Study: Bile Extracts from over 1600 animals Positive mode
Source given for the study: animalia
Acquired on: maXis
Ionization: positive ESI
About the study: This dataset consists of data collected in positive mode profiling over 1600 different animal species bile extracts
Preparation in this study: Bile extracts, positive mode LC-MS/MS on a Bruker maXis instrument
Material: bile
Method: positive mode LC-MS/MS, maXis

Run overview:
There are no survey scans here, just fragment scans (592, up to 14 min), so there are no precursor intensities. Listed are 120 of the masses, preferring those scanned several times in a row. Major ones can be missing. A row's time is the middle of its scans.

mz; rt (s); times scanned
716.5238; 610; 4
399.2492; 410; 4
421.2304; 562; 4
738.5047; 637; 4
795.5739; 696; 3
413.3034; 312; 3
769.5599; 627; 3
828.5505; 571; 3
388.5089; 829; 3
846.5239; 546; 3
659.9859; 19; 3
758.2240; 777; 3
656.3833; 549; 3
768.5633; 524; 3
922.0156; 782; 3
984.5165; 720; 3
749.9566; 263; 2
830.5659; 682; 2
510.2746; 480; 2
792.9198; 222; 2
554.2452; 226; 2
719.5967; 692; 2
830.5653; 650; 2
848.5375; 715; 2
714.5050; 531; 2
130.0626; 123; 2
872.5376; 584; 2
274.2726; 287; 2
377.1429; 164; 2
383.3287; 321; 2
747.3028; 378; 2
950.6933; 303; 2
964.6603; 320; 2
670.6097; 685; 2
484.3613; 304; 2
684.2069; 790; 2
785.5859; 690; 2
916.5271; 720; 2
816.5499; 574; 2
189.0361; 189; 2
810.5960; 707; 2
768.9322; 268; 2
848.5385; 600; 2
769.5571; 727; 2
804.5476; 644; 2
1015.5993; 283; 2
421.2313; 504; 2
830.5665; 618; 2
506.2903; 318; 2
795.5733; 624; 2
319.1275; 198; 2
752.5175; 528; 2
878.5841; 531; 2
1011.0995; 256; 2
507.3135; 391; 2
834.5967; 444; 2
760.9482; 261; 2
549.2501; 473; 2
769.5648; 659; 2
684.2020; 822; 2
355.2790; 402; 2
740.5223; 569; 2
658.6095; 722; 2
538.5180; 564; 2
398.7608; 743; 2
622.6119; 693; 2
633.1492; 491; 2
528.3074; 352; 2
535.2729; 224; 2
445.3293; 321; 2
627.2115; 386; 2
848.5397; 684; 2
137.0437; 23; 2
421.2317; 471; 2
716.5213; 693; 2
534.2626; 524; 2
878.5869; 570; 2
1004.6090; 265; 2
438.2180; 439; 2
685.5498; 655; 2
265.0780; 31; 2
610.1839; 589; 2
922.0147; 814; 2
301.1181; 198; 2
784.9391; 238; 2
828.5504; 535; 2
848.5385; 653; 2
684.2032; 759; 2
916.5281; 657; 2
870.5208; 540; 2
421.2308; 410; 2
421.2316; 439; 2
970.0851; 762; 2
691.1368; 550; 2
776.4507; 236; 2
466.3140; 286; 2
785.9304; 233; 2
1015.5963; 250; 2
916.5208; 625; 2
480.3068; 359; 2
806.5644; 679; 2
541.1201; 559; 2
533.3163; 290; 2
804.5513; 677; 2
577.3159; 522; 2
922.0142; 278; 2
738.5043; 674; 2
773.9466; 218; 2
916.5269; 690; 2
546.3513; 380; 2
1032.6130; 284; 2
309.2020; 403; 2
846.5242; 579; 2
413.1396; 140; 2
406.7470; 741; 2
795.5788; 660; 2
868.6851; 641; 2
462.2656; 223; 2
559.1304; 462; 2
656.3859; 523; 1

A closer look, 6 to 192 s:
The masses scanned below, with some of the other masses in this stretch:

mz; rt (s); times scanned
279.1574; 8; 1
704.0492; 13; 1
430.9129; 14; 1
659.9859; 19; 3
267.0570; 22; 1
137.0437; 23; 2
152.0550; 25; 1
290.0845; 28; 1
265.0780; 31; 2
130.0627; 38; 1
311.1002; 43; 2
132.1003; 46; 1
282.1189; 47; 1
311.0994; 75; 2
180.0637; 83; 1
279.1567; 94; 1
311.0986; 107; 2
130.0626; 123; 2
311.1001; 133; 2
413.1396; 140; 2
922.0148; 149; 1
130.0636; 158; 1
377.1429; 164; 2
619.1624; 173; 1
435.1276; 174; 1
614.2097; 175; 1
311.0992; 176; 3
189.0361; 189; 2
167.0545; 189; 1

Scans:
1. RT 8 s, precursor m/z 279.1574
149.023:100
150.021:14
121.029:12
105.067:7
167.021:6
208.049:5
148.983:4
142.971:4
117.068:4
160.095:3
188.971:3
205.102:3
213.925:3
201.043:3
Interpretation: Ion C16H23O4+, likely [M+H]+ of C16H22O4; structure open. Confidence 0.90.
Possible structures for C16H22O4 [M+H]+ (probability): Dibutyl phthalate, CCCCOC(=O)c1ccccc1C(=O)OCCCC, p=0.34 | Diisobutyl phthalate, CC(C)COC(=O)c1ccccc1C(=O)OCC(C)C, p=0.08 | other, p=0.58
Peak assignments: 121.029 C7H5O2+ loss of C9H18O2 | 149.023 C8H5O3+ loss of C8H18O

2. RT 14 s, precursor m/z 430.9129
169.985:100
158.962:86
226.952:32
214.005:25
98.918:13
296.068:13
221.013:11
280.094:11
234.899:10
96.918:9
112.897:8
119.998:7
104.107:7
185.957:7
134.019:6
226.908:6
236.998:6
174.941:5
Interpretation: Likely salt cluster ion. A better scan would help confirm this. Confidence 0.93.

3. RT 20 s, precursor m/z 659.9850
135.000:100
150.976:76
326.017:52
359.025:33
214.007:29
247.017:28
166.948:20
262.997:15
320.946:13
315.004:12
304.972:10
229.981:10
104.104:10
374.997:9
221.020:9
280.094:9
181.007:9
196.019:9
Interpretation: Likely inorganic or metal-containing ion. A better scan would help confirm this. Confidence 0.66.

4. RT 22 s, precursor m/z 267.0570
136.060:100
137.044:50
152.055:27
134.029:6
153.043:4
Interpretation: Unknown.

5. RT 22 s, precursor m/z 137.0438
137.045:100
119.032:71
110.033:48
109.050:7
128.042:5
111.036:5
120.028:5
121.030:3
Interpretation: The ion is C5H5N4O+. A better scan would help confirm this.

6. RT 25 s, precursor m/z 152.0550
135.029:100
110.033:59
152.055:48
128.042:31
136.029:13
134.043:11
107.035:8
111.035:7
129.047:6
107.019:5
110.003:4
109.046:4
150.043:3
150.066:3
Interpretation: The ion is C5H6N5O+. A better scan would help confirm this. Confidence 0.94.
Peak assignments: 107.035 C4H3N4+ loss of CH3NO | 110.033 C4H4N3O+ loss of CH2N2 | 135.029 C5H3N4O+ loss of NH3 | 152.055 C5H6N5O+ (precursor)

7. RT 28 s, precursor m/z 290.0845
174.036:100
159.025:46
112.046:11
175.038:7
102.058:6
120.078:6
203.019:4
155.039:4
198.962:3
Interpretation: Ion C10H13N5NaO4+, likely [M+Na]+ of C10H13N5O4; structure open. Another ion of the same compound would help confirm this. Confidence 0.83.
Peak assignments: 120.078 C6H11NNa+ loss of C4H2N4O4 | 159.025 C5H4N4NaO+ loss of C5H9NO3 | 174.036 C5H5N5NaO+ loss of C5H8O3

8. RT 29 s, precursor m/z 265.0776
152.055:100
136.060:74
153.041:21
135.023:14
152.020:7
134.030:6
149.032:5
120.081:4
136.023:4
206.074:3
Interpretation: Best ion formula, uncertain: C10H14N2NaO5+. Another ion of the same compound would help confirm this. Confidence 0.66.
Peak assignments: 136.060 C4H10NO4+ loss of C6H4NNaO | 152.055 C4H10NO5+ loss of C6H4NNa

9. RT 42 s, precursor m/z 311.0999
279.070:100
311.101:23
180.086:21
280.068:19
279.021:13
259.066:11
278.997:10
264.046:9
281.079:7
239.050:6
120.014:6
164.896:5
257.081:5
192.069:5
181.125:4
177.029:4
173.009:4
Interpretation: Tentatively COC(=O)c1cccnc1Nc1cccc(C(F)(F)F)c1C (C15H13F3N2O2, [M+H]+). A better scan would help confirm this. Confidence 0.64.
Possible structures for C15H13F3N2O2 [M+H]+ (probability): COC(=O)c1cccnc1Nc1cccc(C(F)(F)F)c1C, p=0.64 | other, p=0.36
Peak assignments: 279.070 C14H10F3N2O+ loss of CH4O | 311.101 C15H14F3N2O2+ (precursor)

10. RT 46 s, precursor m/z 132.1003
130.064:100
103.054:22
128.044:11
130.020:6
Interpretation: Best ion formula, uncertain: C6H14NO2+. Much of the strong signal is not assigned to this ion.

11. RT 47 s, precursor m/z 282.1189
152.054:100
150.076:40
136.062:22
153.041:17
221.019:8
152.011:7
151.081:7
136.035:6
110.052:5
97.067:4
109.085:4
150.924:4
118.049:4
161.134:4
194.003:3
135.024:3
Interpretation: Ion C11H16N5O4+, likely [M+H]+ of C11H15N5O4; structure open. Confidence 0.90.
Peak assignments: 136.062 C5H6N5+ loss of C6H10O4 | 152.054 C5H6N5O+ loss of C6H10O3

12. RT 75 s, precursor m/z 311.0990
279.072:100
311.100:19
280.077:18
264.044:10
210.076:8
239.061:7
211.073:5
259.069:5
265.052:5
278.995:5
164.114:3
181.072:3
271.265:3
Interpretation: [M+H]+ of C15H13F3N2O2; a weak lead is COC(=O)c1cccnc1Nc1cccc(C(F)(F)F)c1C or something close to it. Confidence 0.52.
Possible structures for C15H13F3N2O2 [M+H]+ (probability): COC(=O)c1cccnc1Nc1cccc(C(F)(F)F)c1C, p=0.40 | other, p=0.60
Peak assignments: 239.061 C11H9F2N2O2+ loss of C4H5F | 279.072 C14H10F3N2O+ loss of CH4O | 311.100 C15H14F3N2O2+ (precursor)

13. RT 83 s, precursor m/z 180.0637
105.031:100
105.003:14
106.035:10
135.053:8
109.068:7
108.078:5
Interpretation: Best ion formula, uncertain: C9H10NO3+. Confidence 0.88. Class: Benzene and substituted derivatives. A better scan would help confirm this.
Peak assignments: 105.031 C7H5O+ loss of C2H5NO2

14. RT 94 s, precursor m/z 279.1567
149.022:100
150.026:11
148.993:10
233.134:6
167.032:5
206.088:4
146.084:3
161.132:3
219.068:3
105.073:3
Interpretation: Best ion formula, uncertain: C16H23O4+. A better scan would help confirm this. Confidence 0.67.
Possible structures for C16H22O4 [M+H]+ (probability): Dibutyl phthalate, CCCCOC(=O)c1ccccc1C(=O)OCCCC, p=0.14 | Diisobutyl phthalate, CC(C)COC(=O)c1ccccc1C(=O)OCC(C)C, p=0.03 | other, p=0.83
Peak assignments: 149.022 C8H5O3+ loss of C8H18O | 167.032 C8H7O4+ loss of C8H16

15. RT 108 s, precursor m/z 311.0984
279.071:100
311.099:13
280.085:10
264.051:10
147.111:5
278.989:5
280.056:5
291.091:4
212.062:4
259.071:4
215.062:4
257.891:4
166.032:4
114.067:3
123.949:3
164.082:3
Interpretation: [M+H]+ of C15H13F3N2O2; a weak lead is COC(=O)c1cccnc1Nc1cccc(C(F)(F)F)c1C or something close to it. Confidence 0.52.
Possible structures for C15H13F3N2O2 [M+H]+ (probability): COC(=O)c1cccnc1Nc1cccc(C(F)(F)F)c1C, p=0.38 | other, p=0.62
Peak assignments: 259.071 C11H10F3N2O2+ loss of C4H4 | 279.071 C14H10F3N2O+ loss of CH4O | 280.056 C14H9F3NO2+ loss of CH5N | 291.091 C15H13F2N2O2+ loss of HF | 311.099 C15H14F3N2O2+ (precursor)

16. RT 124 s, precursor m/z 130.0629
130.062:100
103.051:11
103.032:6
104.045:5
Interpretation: Best ion formula, uncertain: C7H9NNa+. Confidence 0.54.
Possible structures for C7H9N [M+Na]+ (probability): o-Toluidine, Cc1ccccc1N, p=0.32 | 2,6-Dimethylpyridine, Cc1cccc(C)n1, p=0.05 | other, p=0.63
Peak assignments: 104.045 C5H7NNa+ loss of C2H2 | 130.062 C7H9NNa+ (precursor)

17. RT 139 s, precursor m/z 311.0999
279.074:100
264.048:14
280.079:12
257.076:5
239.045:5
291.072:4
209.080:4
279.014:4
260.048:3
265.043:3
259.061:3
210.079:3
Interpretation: [M+H]+ of C15H13F3N2O2; a weak lead is COC(=O)c1cccnc1Nc1cccc(C(F)(F)F)c1C or something close to it. Confidence 0.52.
Possible structures for C15H13F3N2O2 [M+H]+ (probability): COC(=O)c1cccnc1Nc1cccc(C(F)(F)F)c1C, p=0.40 | other, p=0.60
Peak assignments: 257.076 C13H12F3O2+ loss of C2H2N2 | 279.074 C14H10F3N2O+ loss of CH4O

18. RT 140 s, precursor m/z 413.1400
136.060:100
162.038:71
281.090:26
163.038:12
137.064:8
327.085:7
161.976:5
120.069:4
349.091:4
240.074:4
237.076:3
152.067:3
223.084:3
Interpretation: Likely N6-Threonylcarbamoyladenosine, CC(O)C(NC(=O)Nc1ncnc2c1ncn2C1OC(CO)C(O)C1O)C(=O)O (C15H20N6O8, [M+H]+). Confidence 0.77. Class: Purine nucleosides. A better scan would help confirm this.
Possible structures for C15H20N6O8 [M+H]+ (probability): N6-Threonylcarbamoyladenosine, CC(O)C(NC(=O)Nc1ncnc2c1ncn2C1OC(CO)C(O)C1O)C(=O)O, p=0.77 | other, p=0.23
Peak assignments: 163.038 C9H7O3+ | 327.085 C14H11N6O4+

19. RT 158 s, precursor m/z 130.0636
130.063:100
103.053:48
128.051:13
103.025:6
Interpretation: The ion is C9H8N+. A better scan would help confirm this. Confidence 0.90.
Peak assignments: 103.053 C8H7+ loss of HCN | 130.063 C9H8N+ (precursor)

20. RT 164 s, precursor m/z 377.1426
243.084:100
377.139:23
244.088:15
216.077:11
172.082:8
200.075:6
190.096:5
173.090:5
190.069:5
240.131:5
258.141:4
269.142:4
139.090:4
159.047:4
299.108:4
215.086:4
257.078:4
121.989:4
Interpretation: Tentatively Riboflavin, Cc1cc2nc3c(=O)[nH]c(=O)nc-3n(CC(O)C(O)C(O)CO)c2cc1C (C17H20N4O6, [M+H]+). A better scan would help confirm this. Confidence 0.54.
Possible structures for C17H20N4O6 [M+H]+ (probability): Riboflavin, Cc1cc2nc3c(=O)[nH]c(=O)nc-3n(CC(O)C(O)C(O)CO)c2cc1C, p=0.54 | Cc1ccc2c(nc3c(=O)[nH]c(=O)nc-3n2CC(O)C(O)C(O)CO)c1C, p=0.07 | other, p=0.39
Peak assignments: 173.090 C7H13N2O3+ | 190.069 C7H12NO5+ loss of C10H9N3O | 190.096 C10H12N3O+ loss of C7H9NO5 | 216.077 C11H10N3O2+ loss of C6H11NO4 | 240.131 C11H18N3O3+ loss of C6H3NO3

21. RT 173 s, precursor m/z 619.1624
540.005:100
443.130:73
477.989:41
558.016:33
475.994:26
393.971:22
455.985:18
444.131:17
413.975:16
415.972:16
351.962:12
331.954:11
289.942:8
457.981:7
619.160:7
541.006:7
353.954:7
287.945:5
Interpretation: Best ion formula, uncertain: C27H32NaO15+. Another ion of the same compound would help confirm this. Much of the strong signal is not assigned to this ion.

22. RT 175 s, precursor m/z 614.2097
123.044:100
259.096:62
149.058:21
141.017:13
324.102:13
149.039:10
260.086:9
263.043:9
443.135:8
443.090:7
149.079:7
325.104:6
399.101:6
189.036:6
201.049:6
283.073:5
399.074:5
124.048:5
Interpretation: Best ion formula, uncertain: C27H36NO15+. Confidence 0.76.
Peak assignments: 123.044 C7H7O2+ | 141.017 C6H5O4+ | 149.058 C9H9O2+ | 149.079 C6H13O4+ | 189.036 C7H9O6+ | 259.096 C15H15O4+ | 283.073 C20H11O2+ | 324.102 C22H14NO2+ | 399.074 C13H19O14+ | 443.135 C16H27O14+ loss of C11H9NO

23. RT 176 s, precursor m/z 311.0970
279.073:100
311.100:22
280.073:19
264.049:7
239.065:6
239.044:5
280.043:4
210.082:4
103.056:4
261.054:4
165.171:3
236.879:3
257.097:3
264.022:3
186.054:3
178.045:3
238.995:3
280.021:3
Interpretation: [M+H]+ of C15H13F3N2O2; a weak lead is COC(=O)c1cccnc1Nc1cccc(C(F)(F)F)c1C or something close to it. Confidence 0.52.
Possible structures for C15H13F3N2O2 [M+H]+ (probability): COC(=O)c1cccnc1Nc1cccc(C(F)(F)F)c1C, p=0.39 | other, p=0.61
Peak assignments: 239.044 C11H6F3N2O+ loss of C4H8O | 239.065 C13H10F3O+ loss of C2H4N2O | 279.073 C14H10F3N2O+ loss of CH4O | 311.100 C15H14F3N2O2+ (precursor)

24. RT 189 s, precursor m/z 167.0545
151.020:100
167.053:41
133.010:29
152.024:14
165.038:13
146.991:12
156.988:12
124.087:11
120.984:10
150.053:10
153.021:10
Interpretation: Best ion formula, uncertain: C5H11O6+. A better scan would help confirm this. Much of the strong signal is not assigned to this ion.

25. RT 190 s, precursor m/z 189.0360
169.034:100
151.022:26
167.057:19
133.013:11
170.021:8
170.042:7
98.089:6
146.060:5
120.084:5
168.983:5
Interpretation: Best ion formula, uncertain: C5H10NaO6+. Another ion of the same compound would help confirm this. Much of the strong signal is not assigned to this ion.

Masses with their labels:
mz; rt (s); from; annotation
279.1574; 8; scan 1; probably C16H22O4 [M+H]+
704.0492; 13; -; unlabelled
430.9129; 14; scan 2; probably a salt cluster ion
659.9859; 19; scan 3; probably an inorganic or metal-containing ion
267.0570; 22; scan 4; unlabelled
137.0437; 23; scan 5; probably C5H5N4O+
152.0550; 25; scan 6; probably C5H6N5O+
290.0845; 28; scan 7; probably C10H13N5O4 [M+Na]+
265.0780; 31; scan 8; tentatively C10H14N2NaO5+
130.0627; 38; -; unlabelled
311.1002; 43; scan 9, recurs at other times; tentatively COC(=O)c1cccnc1Nc1cccc(C(F)(F)F)c1C, C15H13F3N2O2 [M+H]+ (perhaps background, or a peak's tail)
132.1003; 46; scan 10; tentatively C6H14NO2+ (the spectrum may be mixed)
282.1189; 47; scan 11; probably C11H15N5O4 [M+H]+
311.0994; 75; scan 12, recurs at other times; tentatively COC(=O)c1cccnc1Nc1cccc(C(F)(F)F)c1C or an isomer, C15H13F3N2O2 [M+H]+ (perhaps background, or a peak's tail)
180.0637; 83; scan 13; tentatively C9H10NO3+
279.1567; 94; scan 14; tentatively C16H23O4+
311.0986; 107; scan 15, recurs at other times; tentatively COC(=O)c1cccnc1Nc1cccc(C(F)(F)F)c1C or an isomer, C15H13F3N2O2 [M+H]+ (perhaps background, or a peak's tail)
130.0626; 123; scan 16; tentatively C7H9NNa+
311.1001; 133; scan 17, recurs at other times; tentatively COC(=O)c1cccnc1Nc1cccc(C(F)(F)F)c1C or an isomer, C15H13F3N2O2 [M+H]+ (perhaps background, or a peak's tail)
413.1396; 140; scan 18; likely N6-Threonylcarbamoyladenosine, C15H20N6O8 [M+H]+
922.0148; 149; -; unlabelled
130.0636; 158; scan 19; probably C9H8N+
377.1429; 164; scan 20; tentatively Riboflavin, C17H20N4O6 [M+H]+
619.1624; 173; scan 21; tentatively C27H32NaO15+ (the spectrum may be mixed)
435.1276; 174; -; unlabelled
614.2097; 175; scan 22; tentatively C27H36NO15+
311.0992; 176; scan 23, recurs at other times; tentatively COC(=O)c1cccnc1Nc1cccc(C(F)(F)F)c1C or an isomer, C15H13F3N2O2 [M+H]+ (perhaps background, or a peak's tail)
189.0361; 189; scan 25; tentatively C5H10NaO6+ (the spectrum may be mixed)
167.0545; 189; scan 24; tentatively C5H11O6+ (the spectrum may be mixed)